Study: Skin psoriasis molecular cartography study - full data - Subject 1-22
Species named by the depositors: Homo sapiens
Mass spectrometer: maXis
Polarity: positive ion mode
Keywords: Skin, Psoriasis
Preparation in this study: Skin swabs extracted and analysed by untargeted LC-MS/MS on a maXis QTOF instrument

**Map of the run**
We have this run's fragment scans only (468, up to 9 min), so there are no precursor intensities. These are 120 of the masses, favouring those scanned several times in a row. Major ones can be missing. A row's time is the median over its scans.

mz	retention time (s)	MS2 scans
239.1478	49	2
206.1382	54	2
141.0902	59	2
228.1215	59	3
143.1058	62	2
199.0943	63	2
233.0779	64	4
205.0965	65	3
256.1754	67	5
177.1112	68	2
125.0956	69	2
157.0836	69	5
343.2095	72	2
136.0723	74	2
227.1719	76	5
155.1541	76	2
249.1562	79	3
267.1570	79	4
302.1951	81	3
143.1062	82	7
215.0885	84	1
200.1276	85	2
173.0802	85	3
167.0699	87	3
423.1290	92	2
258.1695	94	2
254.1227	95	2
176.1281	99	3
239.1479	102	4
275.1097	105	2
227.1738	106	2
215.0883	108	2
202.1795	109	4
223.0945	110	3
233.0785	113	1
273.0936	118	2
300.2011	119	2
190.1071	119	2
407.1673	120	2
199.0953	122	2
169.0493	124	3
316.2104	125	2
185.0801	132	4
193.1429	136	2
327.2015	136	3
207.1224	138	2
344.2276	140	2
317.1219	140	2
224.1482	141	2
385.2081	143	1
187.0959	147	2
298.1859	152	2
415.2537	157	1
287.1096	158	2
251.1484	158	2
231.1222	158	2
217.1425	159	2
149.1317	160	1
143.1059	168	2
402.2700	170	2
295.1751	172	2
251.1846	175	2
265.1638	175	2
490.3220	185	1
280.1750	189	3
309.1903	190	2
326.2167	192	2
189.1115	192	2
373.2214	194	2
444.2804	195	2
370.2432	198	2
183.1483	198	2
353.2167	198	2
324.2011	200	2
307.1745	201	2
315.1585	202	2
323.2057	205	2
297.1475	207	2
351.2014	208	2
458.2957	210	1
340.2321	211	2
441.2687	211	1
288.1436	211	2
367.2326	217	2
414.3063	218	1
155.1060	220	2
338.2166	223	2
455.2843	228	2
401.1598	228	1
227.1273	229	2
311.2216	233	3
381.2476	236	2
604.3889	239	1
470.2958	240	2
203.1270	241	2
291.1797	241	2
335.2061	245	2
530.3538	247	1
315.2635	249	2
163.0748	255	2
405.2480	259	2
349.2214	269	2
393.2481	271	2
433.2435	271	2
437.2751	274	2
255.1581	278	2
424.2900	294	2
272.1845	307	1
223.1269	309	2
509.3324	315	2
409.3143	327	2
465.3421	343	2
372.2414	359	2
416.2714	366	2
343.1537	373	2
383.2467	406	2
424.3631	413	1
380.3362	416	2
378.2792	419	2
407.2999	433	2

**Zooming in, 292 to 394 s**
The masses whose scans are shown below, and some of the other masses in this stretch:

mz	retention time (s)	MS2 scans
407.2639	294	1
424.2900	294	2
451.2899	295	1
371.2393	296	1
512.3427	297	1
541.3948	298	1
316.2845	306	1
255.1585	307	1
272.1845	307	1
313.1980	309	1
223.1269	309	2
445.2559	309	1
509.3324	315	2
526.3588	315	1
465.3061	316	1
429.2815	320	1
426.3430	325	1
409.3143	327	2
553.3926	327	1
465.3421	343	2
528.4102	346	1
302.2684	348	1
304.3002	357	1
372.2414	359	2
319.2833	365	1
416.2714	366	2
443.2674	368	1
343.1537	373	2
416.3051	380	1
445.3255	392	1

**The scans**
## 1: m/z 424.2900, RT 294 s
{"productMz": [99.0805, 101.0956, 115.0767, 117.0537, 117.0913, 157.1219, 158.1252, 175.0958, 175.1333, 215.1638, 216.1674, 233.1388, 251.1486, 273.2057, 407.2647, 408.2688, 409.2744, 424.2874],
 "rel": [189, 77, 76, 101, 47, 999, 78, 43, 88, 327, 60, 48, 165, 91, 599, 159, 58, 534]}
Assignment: C20H42NO8+; most likely C20H38O8 as [M+NH4]+. No structure assigned. Estimated probability 0.98.
Peak formulas, by exact mass: 99.0805 C6H11O+; 101.0956 C6H13O+; 117.0537 C5H9O3+; 117.0913 C6H13O2+; 157.1219 C9H17O2+; 175.0958 C8H15O4+; 175.1333 C9H19O3+; 215.1638 C12H23O3+; 233.1388 C11H21O5+ (C9H21NO3 lost); 251.1486 C11H23O6+ (C9H19NO2 lost); 273.2057 C15H29O4+ (C5H13NO4 lost); 407.2647 C20H39O8+ (NH3 lost); 424.2874 C20H42NO8+ precursor

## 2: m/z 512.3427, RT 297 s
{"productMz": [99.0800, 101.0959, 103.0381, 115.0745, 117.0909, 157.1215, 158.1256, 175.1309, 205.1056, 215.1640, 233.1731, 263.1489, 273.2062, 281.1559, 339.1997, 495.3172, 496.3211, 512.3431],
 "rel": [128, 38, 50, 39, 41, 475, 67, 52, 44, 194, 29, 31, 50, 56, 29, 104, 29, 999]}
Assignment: C24H50NO10+; most likely C24H46O10 as [M+NH4]+. No structure assigned. Estimated probability 0.90.
Peak formulas, by exact mass: 99.0800 C6H11O+; 101.0959 C6H13O+; 103.0381 C4H7O3+; 115.0745 C6H11O2+; 117.0909 C6H13O2+; 157.1215 C9H17O2+; 205.1056 C9H17O5+; 215.1640 C12H23O3+; 233.1731 C12H25O4+; 263.1489 C12H23O6+; 273.2062 C15H29O4+; 339.1997 C15H31O8+ (C9H19NO2 lost); 495.3172 C24H47O10+ (NH3 lost); 512.3431 C24H50NO10+ precursor

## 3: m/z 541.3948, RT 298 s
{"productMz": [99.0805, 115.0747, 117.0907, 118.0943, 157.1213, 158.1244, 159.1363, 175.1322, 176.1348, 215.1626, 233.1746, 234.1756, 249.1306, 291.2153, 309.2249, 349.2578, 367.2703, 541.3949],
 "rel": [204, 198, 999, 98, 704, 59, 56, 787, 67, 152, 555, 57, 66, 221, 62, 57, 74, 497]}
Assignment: Likely PPG (9), CC(O)COC(C)COC(C)COC(C)COC(C)COC(C)COC(C)COC(C)COC(C)CO (C27H56O10, [M+H]+). Estimated probability 0.78. Likely class: Organooxygen compounds.
Candidates for C27H56O10 [M+H]+, with the chance of each: PPG (9), CC(O)COC(C)COC(C)COC(C)COC(C)COC(C)COC(C)COC(C)COC(C)CO: 0.78; something else: 0.22
Peak formulas, by exact mass: 99.0805 C6H11O+; 115.0747 C6H11O2+; 117.0907 C6H13O2+; 157.1213 C9H17O2+; 175.1322 C9H19O3+; 215.1626 C12H23O3+; 233.1746 C12H25O4+; 291.2153 C15H31O5+; 309.2249 C15H33O6+; 349.2578 C18H37O6+ (C9H20O4 lost); 367.2703 C18H39O7+ (C9H18O3 lost); 541.3949 C27H57O10+ precursor

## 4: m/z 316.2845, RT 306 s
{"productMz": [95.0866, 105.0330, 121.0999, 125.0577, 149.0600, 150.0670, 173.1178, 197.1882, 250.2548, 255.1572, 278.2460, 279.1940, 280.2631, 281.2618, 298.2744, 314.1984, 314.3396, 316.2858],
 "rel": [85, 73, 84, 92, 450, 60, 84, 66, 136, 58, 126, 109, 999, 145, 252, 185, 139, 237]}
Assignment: Composition C18H38NO3+; not identified further.

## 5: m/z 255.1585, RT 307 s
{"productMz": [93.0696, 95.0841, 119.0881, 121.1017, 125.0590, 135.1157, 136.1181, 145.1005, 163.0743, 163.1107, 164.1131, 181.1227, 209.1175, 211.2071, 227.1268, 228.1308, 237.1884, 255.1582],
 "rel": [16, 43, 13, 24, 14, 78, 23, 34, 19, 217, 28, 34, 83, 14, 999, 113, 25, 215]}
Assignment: C14H23O4+; most likely C14H22O4 as [M+H]+. No structure assigned. A better scan would help confirm this. Estimated probability 0.93.
Peak formulas, by exact mass: 135.1157 C10H15+ (C4H8O4 lost); 163.1107 C11H15O+ (C3H8O3 lost); 209.1175 C12H17O3+ (C2H6O lost); 227.1268 C12H19O4+ (C2H4 lost); 255.1582 C14H23O4+ precursor

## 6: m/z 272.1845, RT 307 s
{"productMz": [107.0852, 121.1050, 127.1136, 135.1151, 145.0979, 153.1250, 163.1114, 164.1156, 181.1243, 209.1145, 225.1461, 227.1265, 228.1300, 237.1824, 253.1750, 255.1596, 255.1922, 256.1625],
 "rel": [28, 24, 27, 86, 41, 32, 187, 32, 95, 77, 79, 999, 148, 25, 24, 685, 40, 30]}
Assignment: Elutes with scan 5, and together they fit one molecule, C14H22O4, as [M+H]+ there and [M+NH4]+ here. That would make the ion C14H26NO4+.
Peak formulas, by exact mass: 163.1114 C11H15O+; 227.1265 C12H19O4+ (C2H7N lost); 255.1596 C14H23O4+ (NH3 lost)

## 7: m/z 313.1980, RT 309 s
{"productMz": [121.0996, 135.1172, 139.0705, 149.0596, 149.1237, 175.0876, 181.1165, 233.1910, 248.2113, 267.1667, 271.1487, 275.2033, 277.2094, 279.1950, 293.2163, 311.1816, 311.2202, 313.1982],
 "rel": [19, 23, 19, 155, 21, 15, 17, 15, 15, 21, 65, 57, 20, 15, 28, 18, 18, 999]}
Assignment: Tentative composition C15H30NaO5+. This ion alone may not settle the call.

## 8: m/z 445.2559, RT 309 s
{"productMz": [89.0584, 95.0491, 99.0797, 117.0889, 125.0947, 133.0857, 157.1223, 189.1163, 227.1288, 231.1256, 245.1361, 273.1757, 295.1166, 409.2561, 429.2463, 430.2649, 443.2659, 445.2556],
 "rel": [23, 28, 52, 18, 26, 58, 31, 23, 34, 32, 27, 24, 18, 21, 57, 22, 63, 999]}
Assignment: Fragments with one fitting formula: 89.0584 C4H9O2+. Possible markers: 89.0584 (polyethylene glycol unit).

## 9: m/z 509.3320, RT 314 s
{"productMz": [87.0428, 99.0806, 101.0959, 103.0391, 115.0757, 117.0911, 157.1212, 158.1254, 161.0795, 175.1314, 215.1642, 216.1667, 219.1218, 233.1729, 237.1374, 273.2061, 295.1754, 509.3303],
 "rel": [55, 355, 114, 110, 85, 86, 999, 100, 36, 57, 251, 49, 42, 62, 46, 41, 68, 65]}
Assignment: C25H49O10+; most likely C25H48O10 as [M+H]+. No structure assigned. Estimated probability 0.94.
Peak formulas, by exact mass: 87.0428 C4H7O2+; 99.0806 C6H11O+; 101.0959 C6H13O+; 103.0391 C4H7O3+; 115.0757 C6H11O2+; 117.0911 C6H13O2+; 157.1212 C9H17O2+; 175.1314 C9H19O3+; 215.1642 C12H23O3+; 219.1218 C10H19O5+; 233.1729 C12H25O4+; 273.2061 C15H29O4+; 295.1754 C13H27O7+; 509.3303 C25H49O10+ precursor

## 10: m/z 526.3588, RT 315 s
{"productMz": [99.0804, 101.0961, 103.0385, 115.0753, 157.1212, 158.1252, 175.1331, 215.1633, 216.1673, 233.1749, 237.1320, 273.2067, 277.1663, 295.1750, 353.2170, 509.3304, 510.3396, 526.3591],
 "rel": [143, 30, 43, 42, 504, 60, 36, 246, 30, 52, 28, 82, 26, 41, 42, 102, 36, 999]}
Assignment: Elutes with scan 9, and the two masses fit one molecule, C25H48O10, as [M+H]+ there and [M+NH4]+ here. The ion is then C25H52NO10+.
Peak formulas, by exact mass: 99.0804 C6H11O+; 101.0961 C6H13O+; 103.0385 C4H7O3+; 115.0753 C6H11O2+; 157.1212 C9H17O2+; 175.1331 C9H19O3+; 215.1633 C12H23O3+; 233.1749 C12H25O4+; 237.1320 C10H21O6+; 273.2067 C15H29O4+; 295.1750 C13H27O7+; 353.2170 C16H33O8+ (C9H19NO2 lost); 509.3304 C25H49O10+ (NH3 lost); 526.3591 C25H52NO10+ precursor

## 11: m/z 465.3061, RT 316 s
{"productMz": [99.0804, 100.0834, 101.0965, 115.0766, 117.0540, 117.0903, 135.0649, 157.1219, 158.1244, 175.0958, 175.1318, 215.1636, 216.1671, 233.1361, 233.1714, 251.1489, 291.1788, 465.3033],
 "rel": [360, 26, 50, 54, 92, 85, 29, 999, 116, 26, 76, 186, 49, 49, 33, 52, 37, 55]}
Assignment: C23H45O9+; most likely C23H44O9 as [M+H]+. No structure assigned. Estimated probability 0.76.
Peak formulas, by exact mass: 99.0804 C6H11O+; 101.0965 C6H13O+; 117.0540 C5H9O3+; 117.0903 C6H13O2+; 157.1219 C9H17O2+; 175.1318 C9H19O3+; 215.1636 C12H23O3+; 233.1361 C11H21O5+; 251.1489 C11H23O6+; 465.3033 C23H45O9+ precursor

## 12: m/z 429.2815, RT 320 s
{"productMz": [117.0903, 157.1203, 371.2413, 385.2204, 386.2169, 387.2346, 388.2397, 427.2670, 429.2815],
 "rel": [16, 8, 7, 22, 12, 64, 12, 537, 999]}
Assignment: Tentative composition C21H42NaO7+. This ion alone may not settle the call.

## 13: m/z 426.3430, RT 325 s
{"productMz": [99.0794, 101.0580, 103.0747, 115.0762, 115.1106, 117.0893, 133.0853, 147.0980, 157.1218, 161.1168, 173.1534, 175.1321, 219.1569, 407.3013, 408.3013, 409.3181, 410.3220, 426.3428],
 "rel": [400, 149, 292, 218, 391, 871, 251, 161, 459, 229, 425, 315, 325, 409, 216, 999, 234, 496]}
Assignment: Mass differences fit NH3 to 409.3181. Fragments with one fitting formula: 115.0762 C6H11O2+.

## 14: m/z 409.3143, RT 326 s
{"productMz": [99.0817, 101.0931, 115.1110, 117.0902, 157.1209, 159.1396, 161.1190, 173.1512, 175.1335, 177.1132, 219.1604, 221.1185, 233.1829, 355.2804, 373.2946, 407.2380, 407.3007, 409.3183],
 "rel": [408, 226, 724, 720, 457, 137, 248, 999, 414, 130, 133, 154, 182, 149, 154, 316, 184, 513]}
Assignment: Mass differences fit 2 H2O to 373.2946, 3 H2O to 355.2804.

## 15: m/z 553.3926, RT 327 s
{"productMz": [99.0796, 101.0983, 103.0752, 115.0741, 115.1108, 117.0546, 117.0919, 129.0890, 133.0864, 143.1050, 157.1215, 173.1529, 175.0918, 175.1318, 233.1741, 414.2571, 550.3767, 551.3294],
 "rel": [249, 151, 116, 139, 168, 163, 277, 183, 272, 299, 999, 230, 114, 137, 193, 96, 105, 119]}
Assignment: Fragments with one fitting formula: 133.0864 C6H13O3+, 117.0919 C6H13O2+, 117.0546 C5H9O3+. Possible markers: 133.0864 (polyethylene glycol unit).

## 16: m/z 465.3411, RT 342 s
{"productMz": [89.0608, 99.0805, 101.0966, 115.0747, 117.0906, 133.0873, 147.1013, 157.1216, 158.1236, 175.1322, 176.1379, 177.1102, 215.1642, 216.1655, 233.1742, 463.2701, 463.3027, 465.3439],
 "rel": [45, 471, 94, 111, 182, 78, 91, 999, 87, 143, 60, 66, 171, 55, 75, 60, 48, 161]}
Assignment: C24H49O8+; most likely C24H48O8 as [M+H]+. No structure assigned. Estimated probability 0.87.
Candidates for C24H48O8 [M+H]+, with the chance of each: C=CCOCC(C)OCC(C)OCC(C)OCC(C)OCC(C)OCC(C)OCC(C)O (in silico): 0.16; CCC(C)(C)C(=O)OCC(C)OCC(C)OCC(C)OCC(C)OCC(C)OCC(C)O: 0.03; something else: 0.81
Peak formulas, by exact mass: 89.0608 C4H9O2+; 99.0805 C6H11O+; 101.0966 C6H13O+; 115.0747 C6H11O2+; 117.0906 C6H13O2+; 147.1013 C7H15O3+; 157.1216 C9H17O2+; 175.1322 C9H19O3+; 215.1642 C12H23O3+; 233.1742 C12H25O4+; 465.3439 C24H49O8+ precursor

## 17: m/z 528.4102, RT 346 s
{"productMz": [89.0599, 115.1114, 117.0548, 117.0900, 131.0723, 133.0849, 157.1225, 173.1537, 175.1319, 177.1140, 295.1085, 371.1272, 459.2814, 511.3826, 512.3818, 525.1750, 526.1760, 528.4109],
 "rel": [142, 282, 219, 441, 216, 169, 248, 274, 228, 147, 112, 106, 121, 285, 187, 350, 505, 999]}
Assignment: Tentative composition C26H58NO9+. Estimated probability 0.71.
Peak formulas, by exact mass: 89.0599 C4H9O2+; 115.1114 C7H15O+; 117.0548 C5H9O3+; 117.0900 C6H13O2+; 133.0849 C6H13O3+; 157.1225 C9H17O2+; 173.1537 C10H21O2+; 175.1319 C9H19O3+; 177.1140 C11H15NO+•; 511.3826 C26H55O9+ (NH3 lost); 512.3818 C25H54NO9+ (CH4 lost); 528.4109 C26H58NO9+ precursor

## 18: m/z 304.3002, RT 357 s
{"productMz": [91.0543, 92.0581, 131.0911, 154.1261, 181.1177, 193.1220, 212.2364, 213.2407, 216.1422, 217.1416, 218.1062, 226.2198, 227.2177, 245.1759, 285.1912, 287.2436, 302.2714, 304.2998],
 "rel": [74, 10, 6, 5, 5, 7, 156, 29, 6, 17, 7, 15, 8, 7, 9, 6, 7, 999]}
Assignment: Fragments with one fitting formula: 91.0543 C7H7+. Possible markers: 91.0543 (benzyl or tropylium). Tentative formulas, best first: C21H38N+ 0.16.

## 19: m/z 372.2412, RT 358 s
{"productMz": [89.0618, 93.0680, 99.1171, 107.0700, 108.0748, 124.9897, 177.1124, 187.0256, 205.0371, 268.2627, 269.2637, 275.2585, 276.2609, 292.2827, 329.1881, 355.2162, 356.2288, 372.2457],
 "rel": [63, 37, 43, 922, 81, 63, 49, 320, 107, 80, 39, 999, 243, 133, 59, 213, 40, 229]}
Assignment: Tentatively 2-(2-dodecoxyethoxy)ethyl hydrogen sulfate, CCCCCCCCCCCCOCCOCCOS(=O)(=O)O or a related isomer (C16H34O6S, [M+NH4]+). Estimated probability 0.61. Likely class: Organic sulfuric acids and derivatives.
Peak formulas, by exact mass: 99.1171 C7H15+; 107.0700 C4H11O3+; 124.9897 C2H5O4S+; 177.1124 C8H17O4+; 187.0256 C4H11O6S+ (C12H27N lost); 275.2585 C16H35O3+ (H3NO3S lost); 355.2162 C16H35O6S+ (NH3 lost)

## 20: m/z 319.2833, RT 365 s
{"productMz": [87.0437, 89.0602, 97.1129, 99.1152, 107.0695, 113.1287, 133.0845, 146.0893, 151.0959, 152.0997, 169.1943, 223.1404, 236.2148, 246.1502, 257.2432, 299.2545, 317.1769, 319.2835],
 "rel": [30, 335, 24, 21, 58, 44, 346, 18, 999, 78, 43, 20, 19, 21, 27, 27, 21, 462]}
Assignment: C18H38O4, [M+H]+: Triethylene Glycol Monododecyl Ether or an isomer (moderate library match). CCCCCCCCCCCCOCCOCCOCCO The spectrum does not place double bonds or branches.
Peak formulas, by exact mass: 107.0695 C4H11O3+; 151.0959 C6H15O4+ (C12H24 lost); 319.2835 C18H39O4+ precursor

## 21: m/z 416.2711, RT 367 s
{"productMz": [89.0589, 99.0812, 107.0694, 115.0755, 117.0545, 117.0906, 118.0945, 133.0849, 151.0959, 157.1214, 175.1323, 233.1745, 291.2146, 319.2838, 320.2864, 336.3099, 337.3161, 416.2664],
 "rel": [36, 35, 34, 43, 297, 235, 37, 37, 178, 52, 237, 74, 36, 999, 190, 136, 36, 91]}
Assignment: Tentatively 2-[2-(2-dodecoxyethoxy)ethoxy]ethyl hydrogen sulfate, CCCCCCCCCCCCOCCOCCOCCOS(=O)(=O)O or a related isomer (C18H38O7S, [M+NH4]+). Estimated probability 0.70.
Peak formulas, by exact mass: 115.0755 C6H11O2+; 117.0545 C5H9O3+; 117.0906 C6H13O2+; 151.0959 C6H15O4+; 157.1214 C9H17O2+; 175.1323 C9H19O3+; 233.1745 C12H25O4+; 319.2838 C18H39O4+ (H3NO3S lost); 416.2664 C18H42NO7S+ precursor

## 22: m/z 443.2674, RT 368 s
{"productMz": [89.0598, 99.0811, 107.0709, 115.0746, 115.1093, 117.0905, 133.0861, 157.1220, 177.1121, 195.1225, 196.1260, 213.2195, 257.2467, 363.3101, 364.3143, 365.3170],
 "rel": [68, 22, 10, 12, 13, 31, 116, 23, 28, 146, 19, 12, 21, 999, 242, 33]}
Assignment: Likely CCCCCCCCCCCCOCCOCCOCCOCCOS(=O)(=O)O or a close isomer (C20H42O8S, [M+H]+). Estimated probability 0.75. Likely class: Organic sulfuric acids and derivatives.
Peak formulas, by exact mass: 89.0598 C4H9O2+; 133.0861 C6H13O3+; 195.1225 C8H19O5+; 363.3101 C20H43O5+ (SO3 lost)

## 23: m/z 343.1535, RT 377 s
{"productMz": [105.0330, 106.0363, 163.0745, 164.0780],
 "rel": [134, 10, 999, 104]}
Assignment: [M+H]+ of C20H22O5; best candidate, uncertain: Di(propylene glycol) dibenzoate, CC(COCC(C)OC(=O)c1ccccc1)OC(=O)c1ccccc1. Estimated probability 0.61. Likely class: Benzene and substituted derivatives.
Candidates for C20H22O5 [M+H]+, with the chance of each: Di(propylene glycol) dibenzoate, CC(COCC(C)OC(=O)c1ccccc1)OC(=O)c1ccccc1: 0.61; 2-(2-benzoyloxypropoxy)propyl benzoate, CC(COC(=O)c1ccccc1)OCC(C)OC(=O)c1ccccc1: 0.11; 3-(3-benzoyloxypropoxy)propyl benzoate, O=C(OCCCOCCCOC(=O)c1ccccc1)c1ccccc1: 0.10; 2-(1-benzoyloxypropan-2-yloxy)propyl benzoate, CC(COC(=O)c1ccccc1)OC(C)COC(=O)c1ccccc1: 0.09; something else: 0.09
Peak formulas, by exact mass: 105.0330 C7H5O+; 163.0745 C10H11O2+ (C10H12O3 lost)

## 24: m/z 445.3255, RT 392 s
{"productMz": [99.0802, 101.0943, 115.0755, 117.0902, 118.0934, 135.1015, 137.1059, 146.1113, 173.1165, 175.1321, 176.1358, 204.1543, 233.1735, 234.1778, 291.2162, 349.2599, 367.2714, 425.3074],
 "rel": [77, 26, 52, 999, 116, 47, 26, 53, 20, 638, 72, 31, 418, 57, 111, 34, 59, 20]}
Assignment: Tentative formulas, best first: C23H45N2O6+ 0.09.

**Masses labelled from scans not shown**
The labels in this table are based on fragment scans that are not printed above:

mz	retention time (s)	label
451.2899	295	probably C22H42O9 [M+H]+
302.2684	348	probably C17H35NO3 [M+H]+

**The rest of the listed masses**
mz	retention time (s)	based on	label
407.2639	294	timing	probably [M+H]+ of the molecule that gives 424.2900 (C20H38O8)
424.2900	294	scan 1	probably C20H38O8 [M+NH4]+
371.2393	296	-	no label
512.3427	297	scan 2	probably C24H46O10 [M+NH4]+
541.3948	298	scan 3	likely PPG (9), C27H56O10 [M+H]+, usually a lab contaminant
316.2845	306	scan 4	probably C18H38NO3+
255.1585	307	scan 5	probably C14H22O4 [M+H]+
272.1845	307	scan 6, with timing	probably [M+NH4]+ of the molecule that gives 255.1585 (C14H22O4)
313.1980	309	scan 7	tentatively C15H30NaO5+
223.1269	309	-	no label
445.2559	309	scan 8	no label
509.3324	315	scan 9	probably C25H48O10 [M+H]+
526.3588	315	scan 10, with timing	probably [M+NH4]+ of the molecule that gives 509.3324 (C25H48O10)
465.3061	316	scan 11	probably C23H44O9 [M+H]+
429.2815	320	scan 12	tentatively C21H42NaO7+
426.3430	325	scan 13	no label
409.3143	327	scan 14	no label
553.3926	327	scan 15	no label
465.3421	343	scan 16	probably C24H48O8 [M+H]+
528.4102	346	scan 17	tentatively C26H58NO9+
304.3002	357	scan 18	no label
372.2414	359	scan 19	tentatively 2-(2-dodecoxyethoxy)ethyl hydrogen sulfate or an isomer, C16H34O6S [M+NH4]+, usually a lab contaminant
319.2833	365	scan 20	tentatively Triethylene Glycol Monododecyl Ether or an isomer, C18H38O4 [M+H]+, usually a lab contaminant
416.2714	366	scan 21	tentatively 2-[2-(2-dodecoxyethoxy)ethoxy]ethyl hydrogen sulfate or an isomer, C18H38O7S [M+NH4]+, usually a lab contaminant
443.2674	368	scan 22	likely CCCCCCCCCCCCOCCOCCOCCOCCOS(=O)(=O)O or an isomer, C20H42O8S [M+H]+, usually a lab contaminant
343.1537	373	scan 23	tentatively Di(propylene glycol) dibenzoate, C20H22O5 [M+H]+, usually a lab contaminant
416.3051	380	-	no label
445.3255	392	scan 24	no label

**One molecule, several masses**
- At 294 s, 2 masses probably come from one molecule, C20H38O8: 424.2900 [M+NH4]+ and 407.2639 [M+H]+.
- At 307 s, 2 masses probably come from one molecule, C14H22O4: 255.1585 [M+H]+ and 272.1845 [M+NH4]+.
- At 315 s, 2 masses probably come from one molecule, C25H48O10: 509.3324 [M+H]+ and 526.3588 [M+NH4]+.